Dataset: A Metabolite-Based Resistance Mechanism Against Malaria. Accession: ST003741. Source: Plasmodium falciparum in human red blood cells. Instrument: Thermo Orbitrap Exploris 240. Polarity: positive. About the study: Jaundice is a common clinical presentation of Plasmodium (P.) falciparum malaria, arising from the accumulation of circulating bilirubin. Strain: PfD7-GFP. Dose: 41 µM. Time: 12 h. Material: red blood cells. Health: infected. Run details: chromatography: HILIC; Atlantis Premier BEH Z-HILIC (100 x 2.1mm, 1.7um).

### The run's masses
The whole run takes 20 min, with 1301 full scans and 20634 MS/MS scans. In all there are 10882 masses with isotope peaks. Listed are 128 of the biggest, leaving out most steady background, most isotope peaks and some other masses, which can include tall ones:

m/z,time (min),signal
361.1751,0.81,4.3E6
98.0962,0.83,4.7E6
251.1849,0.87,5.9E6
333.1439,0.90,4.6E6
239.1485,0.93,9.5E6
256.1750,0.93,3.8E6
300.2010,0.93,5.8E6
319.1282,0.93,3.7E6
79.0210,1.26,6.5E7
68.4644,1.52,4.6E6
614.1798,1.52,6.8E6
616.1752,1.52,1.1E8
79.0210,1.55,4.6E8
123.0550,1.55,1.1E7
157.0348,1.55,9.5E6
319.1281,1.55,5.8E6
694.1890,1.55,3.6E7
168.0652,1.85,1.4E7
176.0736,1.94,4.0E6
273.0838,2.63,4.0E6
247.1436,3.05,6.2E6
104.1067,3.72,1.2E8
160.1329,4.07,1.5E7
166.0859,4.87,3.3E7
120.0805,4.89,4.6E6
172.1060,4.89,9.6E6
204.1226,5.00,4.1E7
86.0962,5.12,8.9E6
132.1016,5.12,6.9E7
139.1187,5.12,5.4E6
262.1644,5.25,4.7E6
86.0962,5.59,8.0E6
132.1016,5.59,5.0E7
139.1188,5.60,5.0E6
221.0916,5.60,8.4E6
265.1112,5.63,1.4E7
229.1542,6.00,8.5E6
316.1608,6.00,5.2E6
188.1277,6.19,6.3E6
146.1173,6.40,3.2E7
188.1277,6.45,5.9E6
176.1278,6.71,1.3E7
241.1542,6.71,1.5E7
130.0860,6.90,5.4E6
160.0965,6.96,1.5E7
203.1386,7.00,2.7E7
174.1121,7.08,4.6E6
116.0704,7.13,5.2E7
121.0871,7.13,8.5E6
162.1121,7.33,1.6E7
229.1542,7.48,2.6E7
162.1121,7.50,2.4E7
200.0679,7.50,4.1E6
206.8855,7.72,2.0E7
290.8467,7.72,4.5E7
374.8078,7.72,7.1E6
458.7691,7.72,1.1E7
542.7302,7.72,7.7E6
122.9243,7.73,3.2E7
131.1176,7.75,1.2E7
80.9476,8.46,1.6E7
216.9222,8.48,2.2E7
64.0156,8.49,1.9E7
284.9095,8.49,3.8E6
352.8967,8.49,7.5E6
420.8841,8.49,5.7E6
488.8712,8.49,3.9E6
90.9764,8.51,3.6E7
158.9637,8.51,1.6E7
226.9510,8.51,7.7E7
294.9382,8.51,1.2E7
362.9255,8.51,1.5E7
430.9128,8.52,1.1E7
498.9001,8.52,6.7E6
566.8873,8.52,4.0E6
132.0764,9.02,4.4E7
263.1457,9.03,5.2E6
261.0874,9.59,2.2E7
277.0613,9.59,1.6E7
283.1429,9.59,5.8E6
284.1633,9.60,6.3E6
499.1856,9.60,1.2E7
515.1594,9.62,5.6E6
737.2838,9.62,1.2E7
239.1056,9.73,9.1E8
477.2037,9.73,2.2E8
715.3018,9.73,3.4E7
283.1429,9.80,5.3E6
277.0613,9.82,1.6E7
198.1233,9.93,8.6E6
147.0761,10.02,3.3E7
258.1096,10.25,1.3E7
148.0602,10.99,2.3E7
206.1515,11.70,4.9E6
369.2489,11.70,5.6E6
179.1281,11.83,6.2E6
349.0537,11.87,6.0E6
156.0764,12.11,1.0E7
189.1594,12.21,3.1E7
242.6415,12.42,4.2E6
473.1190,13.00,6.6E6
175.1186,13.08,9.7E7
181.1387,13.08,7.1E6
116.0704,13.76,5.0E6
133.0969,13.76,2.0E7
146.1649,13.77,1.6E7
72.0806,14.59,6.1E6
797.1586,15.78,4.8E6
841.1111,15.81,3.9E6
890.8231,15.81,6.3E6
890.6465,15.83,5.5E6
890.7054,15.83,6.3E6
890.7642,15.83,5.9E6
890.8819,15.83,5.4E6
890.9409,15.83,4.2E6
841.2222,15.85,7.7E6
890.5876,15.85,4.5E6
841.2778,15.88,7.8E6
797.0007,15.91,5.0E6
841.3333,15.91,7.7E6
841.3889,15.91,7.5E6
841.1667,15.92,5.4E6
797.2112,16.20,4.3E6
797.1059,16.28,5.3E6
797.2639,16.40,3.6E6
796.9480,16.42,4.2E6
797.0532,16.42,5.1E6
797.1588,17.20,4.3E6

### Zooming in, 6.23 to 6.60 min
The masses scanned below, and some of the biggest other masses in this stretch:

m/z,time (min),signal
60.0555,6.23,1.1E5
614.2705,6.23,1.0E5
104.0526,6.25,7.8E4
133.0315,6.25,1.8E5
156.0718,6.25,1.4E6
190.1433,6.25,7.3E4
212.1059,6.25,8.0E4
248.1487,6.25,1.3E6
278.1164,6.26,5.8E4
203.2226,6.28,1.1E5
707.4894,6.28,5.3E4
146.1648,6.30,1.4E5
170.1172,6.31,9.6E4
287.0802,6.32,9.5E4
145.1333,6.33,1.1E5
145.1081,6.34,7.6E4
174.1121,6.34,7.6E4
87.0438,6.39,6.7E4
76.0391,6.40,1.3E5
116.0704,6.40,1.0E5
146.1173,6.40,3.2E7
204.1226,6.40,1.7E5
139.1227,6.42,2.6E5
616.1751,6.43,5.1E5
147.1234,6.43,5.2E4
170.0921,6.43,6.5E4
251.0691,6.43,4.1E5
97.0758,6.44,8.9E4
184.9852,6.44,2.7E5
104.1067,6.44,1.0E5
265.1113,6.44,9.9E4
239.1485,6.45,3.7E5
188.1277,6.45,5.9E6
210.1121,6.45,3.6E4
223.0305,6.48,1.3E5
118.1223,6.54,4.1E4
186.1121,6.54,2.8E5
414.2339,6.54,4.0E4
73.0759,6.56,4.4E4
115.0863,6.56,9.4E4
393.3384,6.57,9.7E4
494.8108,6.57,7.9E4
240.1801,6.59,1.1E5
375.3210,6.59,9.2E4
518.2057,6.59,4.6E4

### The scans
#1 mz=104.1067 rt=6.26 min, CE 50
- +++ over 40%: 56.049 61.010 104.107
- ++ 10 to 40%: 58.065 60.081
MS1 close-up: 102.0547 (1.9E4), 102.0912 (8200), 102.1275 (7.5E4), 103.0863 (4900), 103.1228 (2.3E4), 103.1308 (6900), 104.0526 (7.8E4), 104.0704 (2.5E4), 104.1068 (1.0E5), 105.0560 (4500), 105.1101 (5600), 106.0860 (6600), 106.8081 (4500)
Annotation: Composition C5H14NO+; not identified further. The spectrum may be mixed.
Fragment ions:
m/z 104.107 C5H14NO+ precursor
m/z 60.081 C3H10N+ loss of C2H4O
m/z 58.065 C3H8N+ loss of C2H6O
m/z 56.049 C3H6N+

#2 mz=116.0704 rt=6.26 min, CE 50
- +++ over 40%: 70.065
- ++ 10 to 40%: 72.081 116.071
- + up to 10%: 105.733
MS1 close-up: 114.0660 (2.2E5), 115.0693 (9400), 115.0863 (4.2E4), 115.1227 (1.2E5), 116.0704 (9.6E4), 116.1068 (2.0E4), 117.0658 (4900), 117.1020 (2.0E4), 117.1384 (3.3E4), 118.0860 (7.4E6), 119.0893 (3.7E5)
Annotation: Proline, O=C(O)C1CCCN1; C5H9NO2, [M+H]+. No standard was run.
Structure candidates for C5H9NO2 [M+H]+, most likely first:
Proline, O=C(O)C1CCCN1 0.96
other 0.04
Fragment ions:
m/z 116.071 C5H10NO2+ precursor
m/z 72.081 C4H10N+ loss of CO2
m/z 70.065 C4H8N+ pyrrolinium (proline/pyrrolidine immonium)

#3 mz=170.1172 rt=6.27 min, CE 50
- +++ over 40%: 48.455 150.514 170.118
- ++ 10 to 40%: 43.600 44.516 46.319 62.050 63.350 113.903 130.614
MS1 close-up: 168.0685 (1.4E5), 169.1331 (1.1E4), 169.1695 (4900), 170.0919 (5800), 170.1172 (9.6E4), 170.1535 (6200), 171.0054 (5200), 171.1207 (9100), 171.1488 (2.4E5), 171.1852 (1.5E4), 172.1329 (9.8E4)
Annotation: Composition C9H16NO2+; not identified further. A better scan would help confirm this. Some main peaks are unassigned, so the spectrum may be mixed.

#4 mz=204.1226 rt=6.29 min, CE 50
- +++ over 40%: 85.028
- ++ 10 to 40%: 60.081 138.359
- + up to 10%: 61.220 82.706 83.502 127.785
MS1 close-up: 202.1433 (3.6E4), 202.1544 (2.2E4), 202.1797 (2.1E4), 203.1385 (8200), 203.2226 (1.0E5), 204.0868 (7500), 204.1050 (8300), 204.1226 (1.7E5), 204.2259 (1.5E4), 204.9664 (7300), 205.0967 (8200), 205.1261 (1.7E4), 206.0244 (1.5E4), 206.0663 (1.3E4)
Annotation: Composition C9H18NO4+; not identified further.
Fragment ions:
m/z 85.028 C4H5O2+
m/z 60.081 C3H10N+

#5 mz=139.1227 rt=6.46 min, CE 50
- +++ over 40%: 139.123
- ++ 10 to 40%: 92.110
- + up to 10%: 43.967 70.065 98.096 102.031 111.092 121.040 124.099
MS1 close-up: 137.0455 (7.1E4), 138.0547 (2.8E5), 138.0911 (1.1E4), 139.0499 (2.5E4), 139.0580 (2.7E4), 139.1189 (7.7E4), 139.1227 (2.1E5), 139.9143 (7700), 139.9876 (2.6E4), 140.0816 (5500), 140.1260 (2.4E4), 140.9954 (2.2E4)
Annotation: Composition C8H15N2+; not identified further.

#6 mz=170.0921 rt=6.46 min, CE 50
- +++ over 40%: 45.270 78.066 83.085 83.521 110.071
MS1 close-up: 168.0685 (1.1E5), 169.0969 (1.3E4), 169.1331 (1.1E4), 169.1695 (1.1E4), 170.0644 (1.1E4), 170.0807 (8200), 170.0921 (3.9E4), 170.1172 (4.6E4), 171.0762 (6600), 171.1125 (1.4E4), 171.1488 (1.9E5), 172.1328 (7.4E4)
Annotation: C7H12N3O2+; most likely C7H11N3O2 as [M+H]+. No structure assigned. The spectrum may be mixed.
Structure candidates for C7H11N3O2 [M+H]+, most likely first:
Histidine methyl ester, COC(=O)C(N)Cc1c[nH]cn1 0.15
other 0.85
Fragment ions:
m/z 110.071 C5H8N3+ loss of C2H4O2
m/z 83.085 C6H11+ loss of CHN3O2

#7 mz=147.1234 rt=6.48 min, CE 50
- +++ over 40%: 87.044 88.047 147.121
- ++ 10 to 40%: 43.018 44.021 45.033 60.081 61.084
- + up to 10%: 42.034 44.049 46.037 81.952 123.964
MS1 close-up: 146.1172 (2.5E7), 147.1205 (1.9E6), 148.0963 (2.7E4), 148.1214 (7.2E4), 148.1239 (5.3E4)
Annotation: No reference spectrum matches. No formula scored well. Low-mass fragments fit 60.081 C3H10N+.

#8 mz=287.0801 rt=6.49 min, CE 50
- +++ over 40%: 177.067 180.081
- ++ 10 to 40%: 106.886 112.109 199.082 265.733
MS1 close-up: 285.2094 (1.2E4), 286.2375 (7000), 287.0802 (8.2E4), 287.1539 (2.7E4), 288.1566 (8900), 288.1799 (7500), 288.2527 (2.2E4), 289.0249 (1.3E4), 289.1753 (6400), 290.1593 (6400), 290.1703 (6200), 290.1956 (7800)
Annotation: Best ion formula, uncertain: C9H21O6P2+. A better scan would help confirm this.

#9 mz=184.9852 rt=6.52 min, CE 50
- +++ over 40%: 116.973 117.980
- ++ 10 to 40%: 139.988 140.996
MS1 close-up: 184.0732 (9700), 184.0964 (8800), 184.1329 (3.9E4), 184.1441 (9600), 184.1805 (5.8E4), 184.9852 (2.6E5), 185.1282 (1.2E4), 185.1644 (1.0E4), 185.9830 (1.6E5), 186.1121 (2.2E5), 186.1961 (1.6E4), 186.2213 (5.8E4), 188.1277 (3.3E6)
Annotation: Likely inorganic or metal-containing ion.

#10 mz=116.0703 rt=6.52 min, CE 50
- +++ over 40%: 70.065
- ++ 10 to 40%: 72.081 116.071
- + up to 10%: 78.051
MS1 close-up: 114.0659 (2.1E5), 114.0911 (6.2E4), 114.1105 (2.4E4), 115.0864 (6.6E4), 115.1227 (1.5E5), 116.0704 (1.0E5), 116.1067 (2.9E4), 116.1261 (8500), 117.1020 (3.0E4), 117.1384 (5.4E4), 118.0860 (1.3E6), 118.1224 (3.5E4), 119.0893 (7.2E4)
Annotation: C5H10NO2+; most likely C5H9NO2 as [M+H]+. No structure assigned.
Structure candidates for C5H9NO2 [M+H]+, most likely first:
Proline, O=C(O)C1CCCN1 0.37
other 0.63
Fragment ions:
m/z 116.071 C5H10NO2+ precursor
m/z 72.081 C4H10N+ loss of CO2
m/z 70.065 C4H8N+ loss of CH2O2

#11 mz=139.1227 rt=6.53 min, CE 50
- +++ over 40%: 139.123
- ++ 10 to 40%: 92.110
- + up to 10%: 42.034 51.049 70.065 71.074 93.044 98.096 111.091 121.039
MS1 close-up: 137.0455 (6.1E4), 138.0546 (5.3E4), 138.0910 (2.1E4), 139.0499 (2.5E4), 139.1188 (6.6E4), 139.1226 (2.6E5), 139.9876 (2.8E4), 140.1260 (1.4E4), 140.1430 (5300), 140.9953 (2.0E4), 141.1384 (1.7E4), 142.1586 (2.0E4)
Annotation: Composition C8H15N2+; not identified further.

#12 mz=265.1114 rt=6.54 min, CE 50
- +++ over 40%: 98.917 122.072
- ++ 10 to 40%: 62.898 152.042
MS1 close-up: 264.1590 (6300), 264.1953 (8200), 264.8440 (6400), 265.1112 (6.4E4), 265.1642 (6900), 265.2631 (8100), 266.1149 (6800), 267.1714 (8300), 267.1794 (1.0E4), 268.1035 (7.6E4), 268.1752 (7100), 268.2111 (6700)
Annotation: Best ion formula, uncertain: C12H17N4OS+. A better scan would help confirm this. Some main peaks are unassigned, so the spectrum may be mixed.

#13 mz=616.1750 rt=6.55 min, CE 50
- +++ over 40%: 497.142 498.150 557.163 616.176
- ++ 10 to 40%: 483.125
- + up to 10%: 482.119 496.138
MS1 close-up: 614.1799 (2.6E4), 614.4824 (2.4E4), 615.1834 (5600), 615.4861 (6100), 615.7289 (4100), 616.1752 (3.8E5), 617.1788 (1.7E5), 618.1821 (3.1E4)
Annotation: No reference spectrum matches. Formula candidates: C24H36NNaO14P+ 0.25.

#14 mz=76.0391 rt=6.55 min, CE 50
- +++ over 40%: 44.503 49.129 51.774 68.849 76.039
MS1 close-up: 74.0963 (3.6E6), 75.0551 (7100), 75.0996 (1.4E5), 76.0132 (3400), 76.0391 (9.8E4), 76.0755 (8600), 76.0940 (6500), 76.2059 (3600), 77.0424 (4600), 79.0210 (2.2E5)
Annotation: Best ion formula, uncertain: C2H6NO2+. A better scan would help confirm this. Some main peaks are unassigned, so the spectrum may be mixed.

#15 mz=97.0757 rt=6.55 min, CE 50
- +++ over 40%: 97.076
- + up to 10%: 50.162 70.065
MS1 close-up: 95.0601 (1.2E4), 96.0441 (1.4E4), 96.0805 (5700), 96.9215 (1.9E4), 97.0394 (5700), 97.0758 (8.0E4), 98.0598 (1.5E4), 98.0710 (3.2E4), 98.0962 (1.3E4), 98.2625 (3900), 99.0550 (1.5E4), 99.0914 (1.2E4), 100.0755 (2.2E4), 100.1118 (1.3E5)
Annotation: Composition C5H9N2+; not identified further. A better scan would help confirm this.
Fragment ions:
m/z 97.076 C5H9N2+ precursor
m/z 70.065 C4H8N+ loss of HCN

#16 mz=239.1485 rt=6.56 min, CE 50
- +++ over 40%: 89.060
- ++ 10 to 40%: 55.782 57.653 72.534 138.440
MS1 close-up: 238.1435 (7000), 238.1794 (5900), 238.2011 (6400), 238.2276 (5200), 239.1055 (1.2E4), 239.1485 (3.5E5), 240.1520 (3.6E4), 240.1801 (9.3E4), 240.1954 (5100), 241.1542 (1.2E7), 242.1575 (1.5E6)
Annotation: C10H23O6+; most likely C10H22O6 as [M+H]+. No structure assigned. A better scan would help confirm this.
Structure candidates for C10H22O6 [M+H]+, most likely first:
pentaethylene glycol, OCCOCCOCCOCCOCCO 0.45
other 0.55
Fragment ions:
m/z 89.060 C4H9O2+

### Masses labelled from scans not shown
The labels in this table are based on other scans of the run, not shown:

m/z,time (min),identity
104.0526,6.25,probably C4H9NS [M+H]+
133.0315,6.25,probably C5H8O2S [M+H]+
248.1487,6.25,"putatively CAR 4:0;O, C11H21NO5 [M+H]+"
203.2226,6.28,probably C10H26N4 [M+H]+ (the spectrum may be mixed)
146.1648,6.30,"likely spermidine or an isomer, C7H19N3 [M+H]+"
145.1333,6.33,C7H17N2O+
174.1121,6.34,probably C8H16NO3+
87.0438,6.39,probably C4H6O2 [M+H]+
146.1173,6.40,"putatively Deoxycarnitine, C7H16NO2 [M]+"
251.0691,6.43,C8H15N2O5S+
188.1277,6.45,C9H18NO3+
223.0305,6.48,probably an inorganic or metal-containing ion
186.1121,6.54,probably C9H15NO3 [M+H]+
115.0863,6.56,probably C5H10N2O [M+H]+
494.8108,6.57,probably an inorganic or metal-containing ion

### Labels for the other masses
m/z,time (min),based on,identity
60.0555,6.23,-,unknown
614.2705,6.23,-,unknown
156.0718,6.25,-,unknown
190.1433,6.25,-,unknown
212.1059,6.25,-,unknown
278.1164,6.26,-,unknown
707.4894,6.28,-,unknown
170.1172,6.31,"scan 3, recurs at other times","probably C9H16NO2+ (the spectrum may be mixed) (perhaps background, or a peak's tail)"
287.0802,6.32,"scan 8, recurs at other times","tentatively C9H21O6P2+ (perhaps background, or a peak's tail)"
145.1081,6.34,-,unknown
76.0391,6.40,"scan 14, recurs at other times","tentatively C2H6NO2+ (the spectrum may be mixed) (perhaps background, or a peak's tail)"
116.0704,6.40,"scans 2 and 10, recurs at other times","Proline, C5H9NO2 [M+H]+ (perhaps background, or a peak's tail)"
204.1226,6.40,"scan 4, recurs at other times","C9H18NO4+ (perhaps background, or a peak's tail)"
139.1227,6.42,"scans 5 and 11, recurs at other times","probably C8H15N2+ (perhaps background, or a peak's tail)"
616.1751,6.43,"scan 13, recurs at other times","unknown (perhaps background, or a peak's tail)"
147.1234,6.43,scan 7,unknown
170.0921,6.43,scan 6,probably C7H11N3O2 [M+H]+ (the spectrum may be mixed)
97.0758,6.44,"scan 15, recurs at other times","probably C5H9N2+ (perhaps background, or a peak's tail)"
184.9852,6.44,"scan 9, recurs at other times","probably an inorganic or metal-containing ion (perhaps background, or a peak's tail)"
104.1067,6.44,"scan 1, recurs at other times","C5H14NO+ (the spectrum may be mixed) (perhaps background, or a peak's tail)"
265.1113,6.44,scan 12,tentatively C12H17N4OS+ (the spectrum may be mixed)
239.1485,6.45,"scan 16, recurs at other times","probably C10H22O6 [M+H]+ (perhaps background, or a peak's tail)"
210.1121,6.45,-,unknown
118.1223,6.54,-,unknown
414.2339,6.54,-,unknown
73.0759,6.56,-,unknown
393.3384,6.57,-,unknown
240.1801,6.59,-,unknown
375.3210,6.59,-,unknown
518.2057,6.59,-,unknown